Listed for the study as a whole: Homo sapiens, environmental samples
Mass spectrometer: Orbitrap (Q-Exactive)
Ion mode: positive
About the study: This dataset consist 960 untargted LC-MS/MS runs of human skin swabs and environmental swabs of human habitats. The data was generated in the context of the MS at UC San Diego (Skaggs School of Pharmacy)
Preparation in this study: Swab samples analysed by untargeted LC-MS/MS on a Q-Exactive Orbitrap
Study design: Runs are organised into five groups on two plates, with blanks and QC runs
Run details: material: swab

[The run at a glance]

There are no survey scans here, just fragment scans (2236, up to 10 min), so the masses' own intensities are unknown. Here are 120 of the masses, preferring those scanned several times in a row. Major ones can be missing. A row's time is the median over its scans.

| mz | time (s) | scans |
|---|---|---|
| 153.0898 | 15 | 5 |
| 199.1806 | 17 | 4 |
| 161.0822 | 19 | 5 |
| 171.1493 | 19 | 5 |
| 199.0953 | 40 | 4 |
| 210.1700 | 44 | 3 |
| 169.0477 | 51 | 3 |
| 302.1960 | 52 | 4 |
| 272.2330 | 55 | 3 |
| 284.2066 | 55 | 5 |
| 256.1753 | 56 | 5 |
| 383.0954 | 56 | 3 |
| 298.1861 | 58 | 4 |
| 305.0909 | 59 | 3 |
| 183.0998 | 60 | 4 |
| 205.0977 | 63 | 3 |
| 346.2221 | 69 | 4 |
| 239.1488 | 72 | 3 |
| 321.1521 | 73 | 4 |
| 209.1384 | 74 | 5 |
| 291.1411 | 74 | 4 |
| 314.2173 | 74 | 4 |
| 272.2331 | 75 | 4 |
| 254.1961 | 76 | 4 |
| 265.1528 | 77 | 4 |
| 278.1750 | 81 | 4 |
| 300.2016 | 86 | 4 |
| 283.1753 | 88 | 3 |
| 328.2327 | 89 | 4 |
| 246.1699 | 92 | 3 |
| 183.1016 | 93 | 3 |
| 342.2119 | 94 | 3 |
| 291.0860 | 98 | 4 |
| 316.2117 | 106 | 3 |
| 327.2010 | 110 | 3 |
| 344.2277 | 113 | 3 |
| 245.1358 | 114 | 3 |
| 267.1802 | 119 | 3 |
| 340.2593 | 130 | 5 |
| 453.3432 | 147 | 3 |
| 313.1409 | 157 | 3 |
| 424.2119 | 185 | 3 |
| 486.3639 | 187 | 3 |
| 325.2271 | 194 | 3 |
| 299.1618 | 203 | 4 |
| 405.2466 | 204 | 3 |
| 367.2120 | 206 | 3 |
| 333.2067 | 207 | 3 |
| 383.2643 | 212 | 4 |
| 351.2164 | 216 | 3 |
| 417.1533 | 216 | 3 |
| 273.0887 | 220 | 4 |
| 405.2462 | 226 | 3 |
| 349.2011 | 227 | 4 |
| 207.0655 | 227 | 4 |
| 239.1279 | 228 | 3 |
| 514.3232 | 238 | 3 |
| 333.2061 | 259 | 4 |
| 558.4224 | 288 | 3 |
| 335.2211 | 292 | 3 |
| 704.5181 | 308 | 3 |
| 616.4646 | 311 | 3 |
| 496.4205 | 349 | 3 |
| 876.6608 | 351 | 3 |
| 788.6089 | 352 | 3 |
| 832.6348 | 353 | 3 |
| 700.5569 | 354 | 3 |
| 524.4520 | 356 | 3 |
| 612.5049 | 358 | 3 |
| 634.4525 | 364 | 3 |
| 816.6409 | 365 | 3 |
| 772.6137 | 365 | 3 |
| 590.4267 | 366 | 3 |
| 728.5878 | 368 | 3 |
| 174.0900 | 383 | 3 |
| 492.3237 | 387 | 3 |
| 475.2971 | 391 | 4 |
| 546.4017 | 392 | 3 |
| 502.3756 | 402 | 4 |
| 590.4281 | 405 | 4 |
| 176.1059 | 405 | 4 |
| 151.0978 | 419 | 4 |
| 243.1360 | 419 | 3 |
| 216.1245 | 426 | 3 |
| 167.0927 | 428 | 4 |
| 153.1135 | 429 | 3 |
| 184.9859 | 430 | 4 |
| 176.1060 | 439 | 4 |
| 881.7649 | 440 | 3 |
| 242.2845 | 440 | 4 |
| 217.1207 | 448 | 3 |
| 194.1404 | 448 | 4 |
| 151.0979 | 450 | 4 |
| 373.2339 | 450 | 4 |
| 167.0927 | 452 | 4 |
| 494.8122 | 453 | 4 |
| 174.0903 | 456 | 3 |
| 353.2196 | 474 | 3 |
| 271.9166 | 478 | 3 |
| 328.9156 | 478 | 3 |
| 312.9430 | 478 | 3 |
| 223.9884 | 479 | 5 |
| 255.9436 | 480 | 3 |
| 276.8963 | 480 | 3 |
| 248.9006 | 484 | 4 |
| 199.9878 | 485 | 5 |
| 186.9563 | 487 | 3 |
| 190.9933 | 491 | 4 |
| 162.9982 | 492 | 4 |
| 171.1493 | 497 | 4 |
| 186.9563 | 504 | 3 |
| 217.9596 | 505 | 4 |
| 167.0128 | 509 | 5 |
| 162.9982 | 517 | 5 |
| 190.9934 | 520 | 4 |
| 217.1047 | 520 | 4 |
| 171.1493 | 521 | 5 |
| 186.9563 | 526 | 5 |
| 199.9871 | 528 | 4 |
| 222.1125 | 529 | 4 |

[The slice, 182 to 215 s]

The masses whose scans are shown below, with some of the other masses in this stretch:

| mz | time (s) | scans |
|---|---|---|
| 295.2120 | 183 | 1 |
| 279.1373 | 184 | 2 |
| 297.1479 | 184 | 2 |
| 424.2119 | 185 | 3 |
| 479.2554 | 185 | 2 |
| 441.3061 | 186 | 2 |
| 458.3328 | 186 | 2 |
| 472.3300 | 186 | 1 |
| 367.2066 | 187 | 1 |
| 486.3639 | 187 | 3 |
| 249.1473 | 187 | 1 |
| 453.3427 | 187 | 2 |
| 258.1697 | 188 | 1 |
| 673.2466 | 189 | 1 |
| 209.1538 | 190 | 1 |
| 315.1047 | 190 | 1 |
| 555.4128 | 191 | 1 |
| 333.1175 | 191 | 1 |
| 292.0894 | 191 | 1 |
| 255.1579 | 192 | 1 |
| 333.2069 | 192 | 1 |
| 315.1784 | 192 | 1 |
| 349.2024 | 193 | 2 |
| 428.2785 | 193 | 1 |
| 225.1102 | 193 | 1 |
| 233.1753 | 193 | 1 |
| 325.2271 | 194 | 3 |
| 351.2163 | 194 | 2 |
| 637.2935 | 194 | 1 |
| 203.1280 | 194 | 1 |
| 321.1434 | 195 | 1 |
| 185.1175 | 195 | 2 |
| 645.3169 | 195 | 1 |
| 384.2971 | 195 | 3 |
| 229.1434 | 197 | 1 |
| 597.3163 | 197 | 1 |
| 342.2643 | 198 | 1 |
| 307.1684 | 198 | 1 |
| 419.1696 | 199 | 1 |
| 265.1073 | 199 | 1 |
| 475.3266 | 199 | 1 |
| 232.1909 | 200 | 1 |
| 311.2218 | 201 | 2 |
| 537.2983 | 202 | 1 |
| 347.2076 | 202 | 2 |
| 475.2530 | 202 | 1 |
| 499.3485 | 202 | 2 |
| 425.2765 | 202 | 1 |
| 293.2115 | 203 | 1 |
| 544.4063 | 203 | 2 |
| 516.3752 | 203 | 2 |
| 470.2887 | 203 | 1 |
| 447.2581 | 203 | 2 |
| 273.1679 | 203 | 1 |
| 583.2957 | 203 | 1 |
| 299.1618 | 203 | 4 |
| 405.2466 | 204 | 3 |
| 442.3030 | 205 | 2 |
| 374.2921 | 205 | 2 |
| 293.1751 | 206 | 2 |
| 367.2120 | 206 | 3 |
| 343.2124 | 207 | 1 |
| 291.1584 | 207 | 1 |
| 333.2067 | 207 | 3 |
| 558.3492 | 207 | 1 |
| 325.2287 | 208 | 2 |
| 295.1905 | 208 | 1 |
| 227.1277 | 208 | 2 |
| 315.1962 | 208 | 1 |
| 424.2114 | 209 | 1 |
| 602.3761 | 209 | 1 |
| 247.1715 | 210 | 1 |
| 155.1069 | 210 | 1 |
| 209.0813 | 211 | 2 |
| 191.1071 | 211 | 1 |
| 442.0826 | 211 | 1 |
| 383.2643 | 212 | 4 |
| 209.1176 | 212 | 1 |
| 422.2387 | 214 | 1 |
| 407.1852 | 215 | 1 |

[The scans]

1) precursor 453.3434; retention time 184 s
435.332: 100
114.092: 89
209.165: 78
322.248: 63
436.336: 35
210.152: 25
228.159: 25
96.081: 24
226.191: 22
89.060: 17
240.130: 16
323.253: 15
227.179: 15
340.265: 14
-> Precursor loses H2O to 435.332. Fragments with one fitting formula: 114.092 C6H12NO+, 96.081 C6H10N+, 89.060 C4H9O2+. No confident formula. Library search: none.

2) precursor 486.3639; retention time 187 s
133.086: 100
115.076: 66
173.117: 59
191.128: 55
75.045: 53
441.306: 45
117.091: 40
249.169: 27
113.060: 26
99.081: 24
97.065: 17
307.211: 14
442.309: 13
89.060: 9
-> Precursor loses C2H7N to 441.306. Ion formula probably C23H52NO9+. (p = 0.65)

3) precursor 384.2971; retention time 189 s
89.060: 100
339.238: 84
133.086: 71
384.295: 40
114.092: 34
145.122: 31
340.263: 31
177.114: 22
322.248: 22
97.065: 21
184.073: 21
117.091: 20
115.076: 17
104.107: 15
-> Ion formula probably C18H42NO7+. This scan alone may not settle the call. (p = 0.67)

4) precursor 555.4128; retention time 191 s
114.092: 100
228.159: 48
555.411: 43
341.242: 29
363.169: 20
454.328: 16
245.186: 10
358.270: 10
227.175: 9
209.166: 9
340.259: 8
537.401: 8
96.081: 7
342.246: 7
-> Likely formula C29H54N4O6 ([M+H]+, ion C29H55N4O6+). (p = 0.90).
Structure candidates for C29H54N4O6 [M+H]+, most likely first: CCCCC(=O)NCCCCCC(=O)NCCCCCC(=O)NCCCCCC(=O)NCCCCCC(=O)O (in silico) 0.16; other 0.84

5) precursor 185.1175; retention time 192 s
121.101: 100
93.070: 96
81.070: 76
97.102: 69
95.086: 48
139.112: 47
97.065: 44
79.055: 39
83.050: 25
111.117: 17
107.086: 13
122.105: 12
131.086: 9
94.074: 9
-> Assigned product ions: 121.101 C9H13+, 93.070 C7H9+. Likely formula C10H16O3 ([M+H]+, ion C10H17O3+). (p = 0.87)

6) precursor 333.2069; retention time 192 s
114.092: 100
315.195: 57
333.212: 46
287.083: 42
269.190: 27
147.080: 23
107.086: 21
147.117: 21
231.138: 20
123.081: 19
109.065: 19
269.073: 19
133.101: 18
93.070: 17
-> Precursor loses CH2O2 + H2O to 269.190. Likely formula C20H28O4 ([M+H]+, ion C20H29O4+). (p = 0.96)

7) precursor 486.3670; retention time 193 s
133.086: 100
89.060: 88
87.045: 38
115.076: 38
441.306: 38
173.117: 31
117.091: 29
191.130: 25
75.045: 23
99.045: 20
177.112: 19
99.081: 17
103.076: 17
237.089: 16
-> Fragments with one fitting formula: 173.117 C9H17O3+, 117.091 C6H13O2+, 115.076 C6H11O2+, 89.060 C4H9O2+, 87.045 C4H7O2+. No confident formula. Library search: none.

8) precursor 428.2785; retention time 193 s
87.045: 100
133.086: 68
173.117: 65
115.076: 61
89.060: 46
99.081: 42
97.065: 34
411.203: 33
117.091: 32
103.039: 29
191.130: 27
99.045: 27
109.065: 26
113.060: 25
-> Fragments with one fitting formula: 173.117 C9H17O3+, 115.076 C6H11O2+, 99.081 C6H11O+, 89.060 C4H9O2+, 87.045 C4H7O2+. No confident formula. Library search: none.

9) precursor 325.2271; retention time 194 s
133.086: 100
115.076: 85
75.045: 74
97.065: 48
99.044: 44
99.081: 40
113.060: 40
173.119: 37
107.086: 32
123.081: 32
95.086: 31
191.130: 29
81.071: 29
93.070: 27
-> Ion formula C21H29N2O+; adduct and structure open. This scan alone may not settle the call. (p = 0.98)

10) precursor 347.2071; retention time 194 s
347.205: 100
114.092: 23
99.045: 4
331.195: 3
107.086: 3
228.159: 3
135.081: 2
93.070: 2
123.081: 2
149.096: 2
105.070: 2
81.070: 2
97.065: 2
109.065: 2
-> Fragments with one fitting formula: 135.081 C9H11O+, 114.092 C6H12NO+, 107.086 C8H11+, 99.045 C5H7O2+, 93.070 C7H9+. Formula candidates: C18H27N4O3+, score 0.10. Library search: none.

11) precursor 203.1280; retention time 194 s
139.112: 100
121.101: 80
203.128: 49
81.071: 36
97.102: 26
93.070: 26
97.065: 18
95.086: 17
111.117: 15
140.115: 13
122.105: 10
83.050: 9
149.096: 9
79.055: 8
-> [M+H]+ of C10H18O4. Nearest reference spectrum Sebacic acid, O=C(O)CCCCCCCCC(=O)O; the fit is partial, so an isomer is as likely. Compound class: Lipids and lipid-like molecules / Fatty Acyls.

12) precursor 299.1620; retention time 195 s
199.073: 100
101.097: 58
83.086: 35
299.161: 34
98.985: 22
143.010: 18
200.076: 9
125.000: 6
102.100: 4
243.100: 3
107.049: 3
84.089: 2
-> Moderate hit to Bis(2-butoxyethyl) hydrogen phosphate, CCCCOCCOP(=O)(O)OCCOCCCC; C12H27O6P as [M+H]+. The formula is firmer than the structure.

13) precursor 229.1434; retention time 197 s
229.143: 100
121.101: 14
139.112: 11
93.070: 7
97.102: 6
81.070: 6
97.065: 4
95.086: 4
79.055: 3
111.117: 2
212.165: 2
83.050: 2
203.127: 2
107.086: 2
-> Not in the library, but it fragments like 10-Methoxy-10-oxodecanoic acid (COC(=O)CCCCCCCCC(=O)O) offset by +12.0000 = +C. 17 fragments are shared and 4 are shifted. That gives C12H20O4 ([M+H]+). The scaffold is a hypothesis.

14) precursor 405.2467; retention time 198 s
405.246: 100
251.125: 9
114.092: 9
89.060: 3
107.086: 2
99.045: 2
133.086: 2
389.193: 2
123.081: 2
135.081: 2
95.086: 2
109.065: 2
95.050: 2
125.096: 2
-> Ion formula C18H38NaO8+; adduct and structure open. Another ion of the same compound would help confirm this.

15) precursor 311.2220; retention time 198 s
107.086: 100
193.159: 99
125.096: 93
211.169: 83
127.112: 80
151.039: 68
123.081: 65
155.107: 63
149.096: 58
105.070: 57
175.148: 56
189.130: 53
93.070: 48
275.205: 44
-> Assigned product ions: 193.159 C13H21O+, 125.096 C8H13O+, 107.086 C8H11+. Ion formula C18H31O4+; adduct and structure open. (p = 1.00)

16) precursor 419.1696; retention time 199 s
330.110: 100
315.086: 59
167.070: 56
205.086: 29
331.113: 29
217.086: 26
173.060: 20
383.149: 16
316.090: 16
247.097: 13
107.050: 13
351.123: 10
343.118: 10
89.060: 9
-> Precursor loses 2 H2O to 383.149. Fragment formulas: 383.149 C22H23O6+, 315.086 C17H15O6+, 217.086 C13H13O3+, 205.086 C12H13O3+, 173.060 C11H9O2+, 167.070 C9H11O3+. [M+H]+ of C22H26O8; probably syringaresinol, COc1cc(C2OCC3C(c4cc(OC)c(O)c(OC)c4)OCC23)cc(OC)c1O or a near isomer. (p = 0.78).
Structure candidates for C22H26O8 [M+H]+, most likely first: syringaresinol, COc1cc(C2OCC3C(c4cc(OC)c(O)c(OC)c4)OCC23)cc(OC)c1O 0.33; other 0.67

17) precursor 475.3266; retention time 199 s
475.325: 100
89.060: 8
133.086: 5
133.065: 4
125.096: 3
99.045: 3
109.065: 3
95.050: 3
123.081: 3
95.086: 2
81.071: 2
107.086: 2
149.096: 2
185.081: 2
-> Fragments with one fitting formula: 125.096 C8H13O+, 109.065 C7H9O+, 99.045 C5H7O2+, 95.050 C6H7O+, 89.060 C4H9O2+. No confident formula. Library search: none.

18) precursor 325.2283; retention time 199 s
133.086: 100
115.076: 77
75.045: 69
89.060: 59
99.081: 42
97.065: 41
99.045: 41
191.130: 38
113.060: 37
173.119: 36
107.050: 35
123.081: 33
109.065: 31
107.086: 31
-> Ion formula probably C21H29N2O+. This scan alone may not settle the call. (p = 0.64)

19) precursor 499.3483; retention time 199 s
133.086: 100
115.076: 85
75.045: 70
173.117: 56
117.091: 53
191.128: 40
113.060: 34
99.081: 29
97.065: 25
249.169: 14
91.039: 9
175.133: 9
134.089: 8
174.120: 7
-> Assigned product ions: 191.128 C9H19O4+, 173.117 C9H17O3+, 117.091 C6H13O2+, 115.076 C6H11O2+, 113.060 C6H9O2+, 75.045 C3H7O2+. Likely formula C24H50O10 ([M+H]+, ion C24H51O10+). (p = 0.91)

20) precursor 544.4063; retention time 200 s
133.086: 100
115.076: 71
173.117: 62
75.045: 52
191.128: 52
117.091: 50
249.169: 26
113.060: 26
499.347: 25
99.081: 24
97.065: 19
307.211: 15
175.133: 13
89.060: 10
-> Likely formula C26H54O10 ([M+NH4]+, ion C26H58NO10+). (p = 0.86)

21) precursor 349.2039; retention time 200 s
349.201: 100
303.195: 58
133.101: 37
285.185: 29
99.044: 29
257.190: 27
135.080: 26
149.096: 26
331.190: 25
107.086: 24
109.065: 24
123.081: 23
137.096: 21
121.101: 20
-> Fragments with one fitting formula: 149.096 C10H13O+, 135.080 C9H11O+, 109.065 C7H9O+, 107.086 C8H11+, 99.044 C5H7O2+. No confident formula. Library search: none.

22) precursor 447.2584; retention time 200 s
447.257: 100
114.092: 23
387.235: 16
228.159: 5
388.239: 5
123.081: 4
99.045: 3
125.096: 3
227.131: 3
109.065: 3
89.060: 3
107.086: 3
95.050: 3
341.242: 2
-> Fragments with one fitting formula: 125.096 C8H13O+, 123.081 C8H11O+, 114.092 C6H12NO+, 109.065 C7H9O+, 99.045 C5H7O2+. No confident formula. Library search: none.

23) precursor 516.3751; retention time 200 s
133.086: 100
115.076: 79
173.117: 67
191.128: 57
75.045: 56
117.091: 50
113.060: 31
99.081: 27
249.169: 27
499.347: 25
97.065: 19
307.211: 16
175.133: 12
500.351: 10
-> Comes out with scan 19, and the two masses fit one molecule, C24H50O10, as [M+H]+ there and [M+NH4]+ here. That would make the ion C24H54NO10+.

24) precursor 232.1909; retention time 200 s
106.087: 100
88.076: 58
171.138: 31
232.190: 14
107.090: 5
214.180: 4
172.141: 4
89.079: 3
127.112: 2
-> Likely N,N-bis(2-hydroxyethyl)octanamide, CCCCCCCC(=O)N(CCO)CCO (C12H25NO3, [M+H]+). (p = 0.78). Class: Fatty Acyls.
Structure candidates for C12H25NO3 [M+H]+, most likely first: N,N-bis(2-hydroxyethyl)octanamide, CCCCCCCC(=O)N(CCO)CCO 0.78; other 0.22

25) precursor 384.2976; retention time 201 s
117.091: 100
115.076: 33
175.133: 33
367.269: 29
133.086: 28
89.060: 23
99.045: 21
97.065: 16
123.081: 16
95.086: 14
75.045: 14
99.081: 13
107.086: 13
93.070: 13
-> Fragments with one fitting formula: 117.091 C6H13O2+, 115.076 C6H11O2+, 99.045 C5H7O2+, 97.065 C6H9O+, 89.060 C4H9O2+. No confident formula. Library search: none.

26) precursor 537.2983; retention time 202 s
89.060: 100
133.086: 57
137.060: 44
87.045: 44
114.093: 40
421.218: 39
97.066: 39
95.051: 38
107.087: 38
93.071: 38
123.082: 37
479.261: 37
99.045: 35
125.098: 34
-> Fragments with one fitting formula: 89.060 C4H9O2+, 87.045 C4H7O2+. No confident formula. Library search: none.

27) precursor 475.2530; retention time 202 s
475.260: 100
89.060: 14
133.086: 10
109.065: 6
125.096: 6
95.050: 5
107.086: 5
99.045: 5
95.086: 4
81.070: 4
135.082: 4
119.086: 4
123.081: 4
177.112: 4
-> Fragments with one fitting formula: 125.096 C8H13O+, 109.065 C7H9O+, 107.086 C8H11+, 95.050 C6H7O+, 89.060 C4H9O2+. No confident formula. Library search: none.

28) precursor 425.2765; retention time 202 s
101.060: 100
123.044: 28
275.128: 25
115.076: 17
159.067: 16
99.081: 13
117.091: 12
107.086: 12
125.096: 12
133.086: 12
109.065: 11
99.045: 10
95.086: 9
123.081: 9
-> Fragments with one fitting formula: 123.044 C7H7O2+, 117.091 C6H13O2+, 115.076 C6H11O2+, 101.060 C5H9O2+, 99.081 C6H11O+. Formula candidates: C21H37N4O5+, score 0.13. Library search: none.

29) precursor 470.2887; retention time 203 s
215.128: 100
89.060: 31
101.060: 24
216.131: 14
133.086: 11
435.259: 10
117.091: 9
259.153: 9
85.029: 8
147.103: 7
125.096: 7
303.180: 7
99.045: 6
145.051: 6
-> Fragments with one fitting formula: 125.096 C8H13O+, 117.091 C6H13O2+, 101.060 C5H9O2+, 89.060 C4H9O2+, 85.029 C4H5O2+. No confident formula. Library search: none.

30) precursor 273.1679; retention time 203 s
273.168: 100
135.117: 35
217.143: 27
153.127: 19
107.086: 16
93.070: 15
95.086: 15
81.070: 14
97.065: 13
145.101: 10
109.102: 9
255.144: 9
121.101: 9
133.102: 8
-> Fragments with one fitting formula: 153.127 C10H17O+, 135.117 C10H15+, 107.086 C8H11+, 95.086 C7H11+, 93.070 C7H9+. No confident formula. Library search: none.

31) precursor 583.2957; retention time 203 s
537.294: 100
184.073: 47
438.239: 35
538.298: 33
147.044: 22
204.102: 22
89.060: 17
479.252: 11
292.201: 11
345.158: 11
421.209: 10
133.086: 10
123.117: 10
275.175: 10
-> Fragments with one fitting formula: 123.117 C9H15+, 89.060 C4H9O2+. No confident formula. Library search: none.

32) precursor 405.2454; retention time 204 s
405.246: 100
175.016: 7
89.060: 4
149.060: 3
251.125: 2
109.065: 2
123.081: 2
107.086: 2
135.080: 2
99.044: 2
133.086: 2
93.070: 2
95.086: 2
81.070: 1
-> Fragments with one fitting formula: 135.080 C9H11O+, 123.081 C8H11O+, 109.065 C7H9O+, 107.086 C8H11+, 89.060 C4H9O2+. No confident formula. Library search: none.

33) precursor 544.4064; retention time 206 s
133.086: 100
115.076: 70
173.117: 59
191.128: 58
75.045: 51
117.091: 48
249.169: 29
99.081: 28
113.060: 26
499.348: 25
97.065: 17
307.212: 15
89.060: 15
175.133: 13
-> Peaks explained: 191.128 C9H19O4+, 173.117 C9H17O3+, 115.076 C6H11O2+. Likely formula C26H54O10 ([M+NH4]+, ion C26H58NO10+). (p = 0.84)

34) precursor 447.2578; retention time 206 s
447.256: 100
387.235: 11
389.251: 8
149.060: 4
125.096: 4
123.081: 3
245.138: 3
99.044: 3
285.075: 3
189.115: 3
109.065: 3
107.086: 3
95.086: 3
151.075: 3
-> Fragments with one fitting formula: 125.096 C8H13O+, 123.081 C8H11O+, 109.065 C7H9O+, 107.086 C8H11+, 99.044 C5H7O2+. No confident formula. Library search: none.

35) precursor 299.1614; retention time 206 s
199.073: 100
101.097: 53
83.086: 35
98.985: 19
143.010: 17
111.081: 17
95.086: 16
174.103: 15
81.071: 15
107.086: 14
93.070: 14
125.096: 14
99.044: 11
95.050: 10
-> [M+H]+ of C12H27O6P; best candidate, uncertain: Bis(2-butoxyethyl) hydrogen phosphate, CCCCOCCOP(=O)(O)OCCOCCCC. (p = 0.57).
Structure candidates for C12H27O6P [M+H]+, most likely first: Bis(2-butoxyethyl) hydrogen phosphate, CCCCOCCOP(=O)(O)OCCOCCCC 0.57; other 0.43

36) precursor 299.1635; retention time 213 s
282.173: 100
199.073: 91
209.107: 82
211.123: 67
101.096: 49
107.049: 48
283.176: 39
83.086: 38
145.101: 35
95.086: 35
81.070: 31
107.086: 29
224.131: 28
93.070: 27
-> Precursor loses C2H5NO2 to 224.131. Fragments with one fitting formula: 145.101 C11H13+, 107.049 C7H7O+, 101.096 C6H13O+, 95.086 C7H11+, 83.086 C6H11+. No confident formula. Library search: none.

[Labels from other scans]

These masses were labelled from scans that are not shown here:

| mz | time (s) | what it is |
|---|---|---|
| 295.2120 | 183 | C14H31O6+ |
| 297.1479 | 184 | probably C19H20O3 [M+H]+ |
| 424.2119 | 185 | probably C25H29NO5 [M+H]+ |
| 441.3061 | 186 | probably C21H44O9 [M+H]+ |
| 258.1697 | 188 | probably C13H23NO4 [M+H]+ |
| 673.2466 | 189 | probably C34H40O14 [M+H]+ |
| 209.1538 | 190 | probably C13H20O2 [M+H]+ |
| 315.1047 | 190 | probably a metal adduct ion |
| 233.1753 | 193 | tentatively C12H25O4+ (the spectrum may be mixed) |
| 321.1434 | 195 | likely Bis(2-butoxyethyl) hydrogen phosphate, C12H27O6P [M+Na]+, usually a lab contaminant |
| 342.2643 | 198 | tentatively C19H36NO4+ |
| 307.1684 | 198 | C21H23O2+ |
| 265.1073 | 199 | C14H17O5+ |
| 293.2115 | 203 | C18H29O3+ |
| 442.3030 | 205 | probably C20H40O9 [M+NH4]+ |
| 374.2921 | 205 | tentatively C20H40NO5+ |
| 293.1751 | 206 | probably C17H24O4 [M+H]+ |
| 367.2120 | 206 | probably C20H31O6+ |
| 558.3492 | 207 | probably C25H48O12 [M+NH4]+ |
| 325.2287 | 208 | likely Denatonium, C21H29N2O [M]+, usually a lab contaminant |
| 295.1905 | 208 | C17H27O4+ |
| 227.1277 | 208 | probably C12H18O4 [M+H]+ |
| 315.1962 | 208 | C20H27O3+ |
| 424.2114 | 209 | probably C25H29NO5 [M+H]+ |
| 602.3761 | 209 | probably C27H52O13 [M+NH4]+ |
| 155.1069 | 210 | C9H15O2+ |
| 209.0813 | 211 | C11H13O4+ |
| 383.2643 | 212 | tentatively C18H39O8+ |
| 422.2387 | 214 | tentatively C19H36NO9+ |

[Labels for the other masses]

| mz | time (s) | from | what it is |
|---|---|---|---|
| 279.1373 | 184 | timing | probably [M+H-H2O]+ of the molecule that gives 297.1479 (C19H20O3) |
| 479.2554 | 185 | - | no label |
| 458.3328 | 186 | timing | probably [M+NH4]+ of the molecule that gives 441.3061 (C21H44O9) |
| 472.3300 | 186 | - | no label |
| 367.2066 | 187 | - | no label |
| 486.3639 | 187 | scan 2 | tentatively C23H52NO9+ |
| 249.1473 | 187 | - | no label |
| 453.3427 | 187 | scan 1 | no label |
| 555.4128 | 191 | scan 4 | probably C29H54N4O6 [M+H]+ |
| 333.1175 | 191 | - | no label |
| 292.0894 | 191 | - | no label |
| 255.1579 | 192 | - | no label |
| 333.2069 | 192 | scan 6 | probably C20H28O4 [M+H]+ |
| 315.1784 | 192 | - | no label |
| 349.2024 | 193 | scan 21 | no label |
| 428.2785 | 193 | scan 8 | no label |
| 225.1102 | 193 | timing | probably [M+Na]+ of the molecule that gives 203.1280 (tentatively Sebacic acid or an isomer) |
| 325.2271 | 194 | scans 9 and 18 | probably C21H29N2O+ |
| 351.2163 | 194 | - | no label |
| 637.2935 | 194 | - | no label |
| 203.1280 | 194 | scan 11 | tentatively Sebacic acid or an isomer, C10H18O4 [M+H]+ |
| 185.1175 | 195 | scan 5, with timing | probably [M+H-H2O]+ of the molecule that gives 203.1280 (tentatively Sebacic acid or an isomer) |
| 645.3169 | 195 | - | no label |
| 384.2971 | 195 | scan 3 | tentatively C18H42NO7+ |
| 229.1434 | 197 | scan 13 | probably C12H20O4 [M+H]+ |
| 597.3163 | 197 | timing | probably [2M+H]+ of the molecule that gives 321.1434 (likely Bis(2-butoxyethyl) hydrogen phosphate), usually a lab contaminant |
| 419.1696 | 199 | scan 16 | likely syringaresinol or an isomer, C22H26O8 [M+H]+ |
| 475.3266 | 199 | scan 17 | no label |
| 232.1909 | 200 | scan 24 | likely N,N-bis(2-hydroxyethyl)octanamide, C12H25NO3 [M+H]+, usually a lab contaminant |
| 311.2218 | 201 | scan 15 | C18H31O4+ |
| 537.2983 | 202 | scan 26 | no label |
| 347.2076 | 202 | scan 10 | no label |
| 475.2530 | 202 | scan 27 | no label |
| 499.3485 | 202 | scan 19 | probably C24H50O10 [M+H]+ |
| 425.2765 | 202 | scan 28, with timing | probably [M+H]+ of the molecule that gives 442.3030 (C20H40O9) |
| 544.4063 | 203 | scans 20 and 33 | probably C26H54O10 [M+NH4]+ |
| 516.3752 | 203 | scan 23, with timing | probably [M+NH4]+ of the molecule that gives 499.3485 (C24H50O10) |
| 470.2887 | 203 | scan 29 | no label |
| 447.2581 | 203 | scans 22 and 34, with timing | probably [M+Na]+ of the molecule that gives 442.3030 (C20H40O9) |
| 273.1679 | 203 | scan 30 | no label |
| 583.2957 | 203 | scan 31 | no label |
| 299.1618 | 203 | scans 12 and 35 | tentatively Bis(2-butoxyethyl) hydrogen phosphate or an isomer, C12H27O6P [M+H]+, usually a lab contaminant |
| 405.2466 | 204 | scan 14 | probably C18H38NaO8+ |
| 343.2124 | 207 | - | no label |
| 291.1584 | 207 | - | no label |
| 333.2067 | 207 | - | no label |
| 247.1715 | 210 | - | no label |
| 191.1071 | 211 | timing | probably [M+H-2H2O]+ of the molecule that gives 227.1277 (C12H18O4) |
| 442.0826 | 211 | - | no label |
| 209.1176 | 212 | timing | probably [M+H-H2O]+ of the molecule that gives 227.1277 (C12H18O4) |
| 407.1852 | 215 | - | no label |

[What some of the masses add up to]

- At 184 s, 2 masses probably come from one molecule, C19H20O3: 297.1479 [M+H]+ and 279.1373 [M+H-H2O]+.
- At 186 s, 2 masses probably come from one molecule, C21H44O9: 441.3061 [M+H]+ and 458.3328 [M+NH4]+.
- At 194 s, 3 masses probably come from one molecule, tentatively Sebacic acid or an isomer (C10H18O4): 203.1280 [M+H]+, 225.1102 [M+Na]+ and 185.1175 [M+H-H2O]+.
- At 195 s, 2 masses probably come from one molecule, likely Bis(2-butoxyethyl) hydrogen phosphate (C12H27O6P), usually a lab contaminant: 321.1434 [M+Na]+ and 597.3163 [2M+H]+.
- At 202 s, 2 masses probably come from one molecule, C24H50O10: 499.3485 [M+H]+ and 516.3752 [M+NH4]+.
- At 205 s, 3 masses probably come from one molecule, C20H40O9: 442.3030 [M+NH4]+, 425.2765 [M+H]+ and 447.2581 [M+Na]+.
- At 208 s, 3 masses probably come from one molecule, C12H18O4: 227.1277 [M+H]+, 209.1176 [M+H-H2O]+ and 191.1071 [M+H-2H2O]+.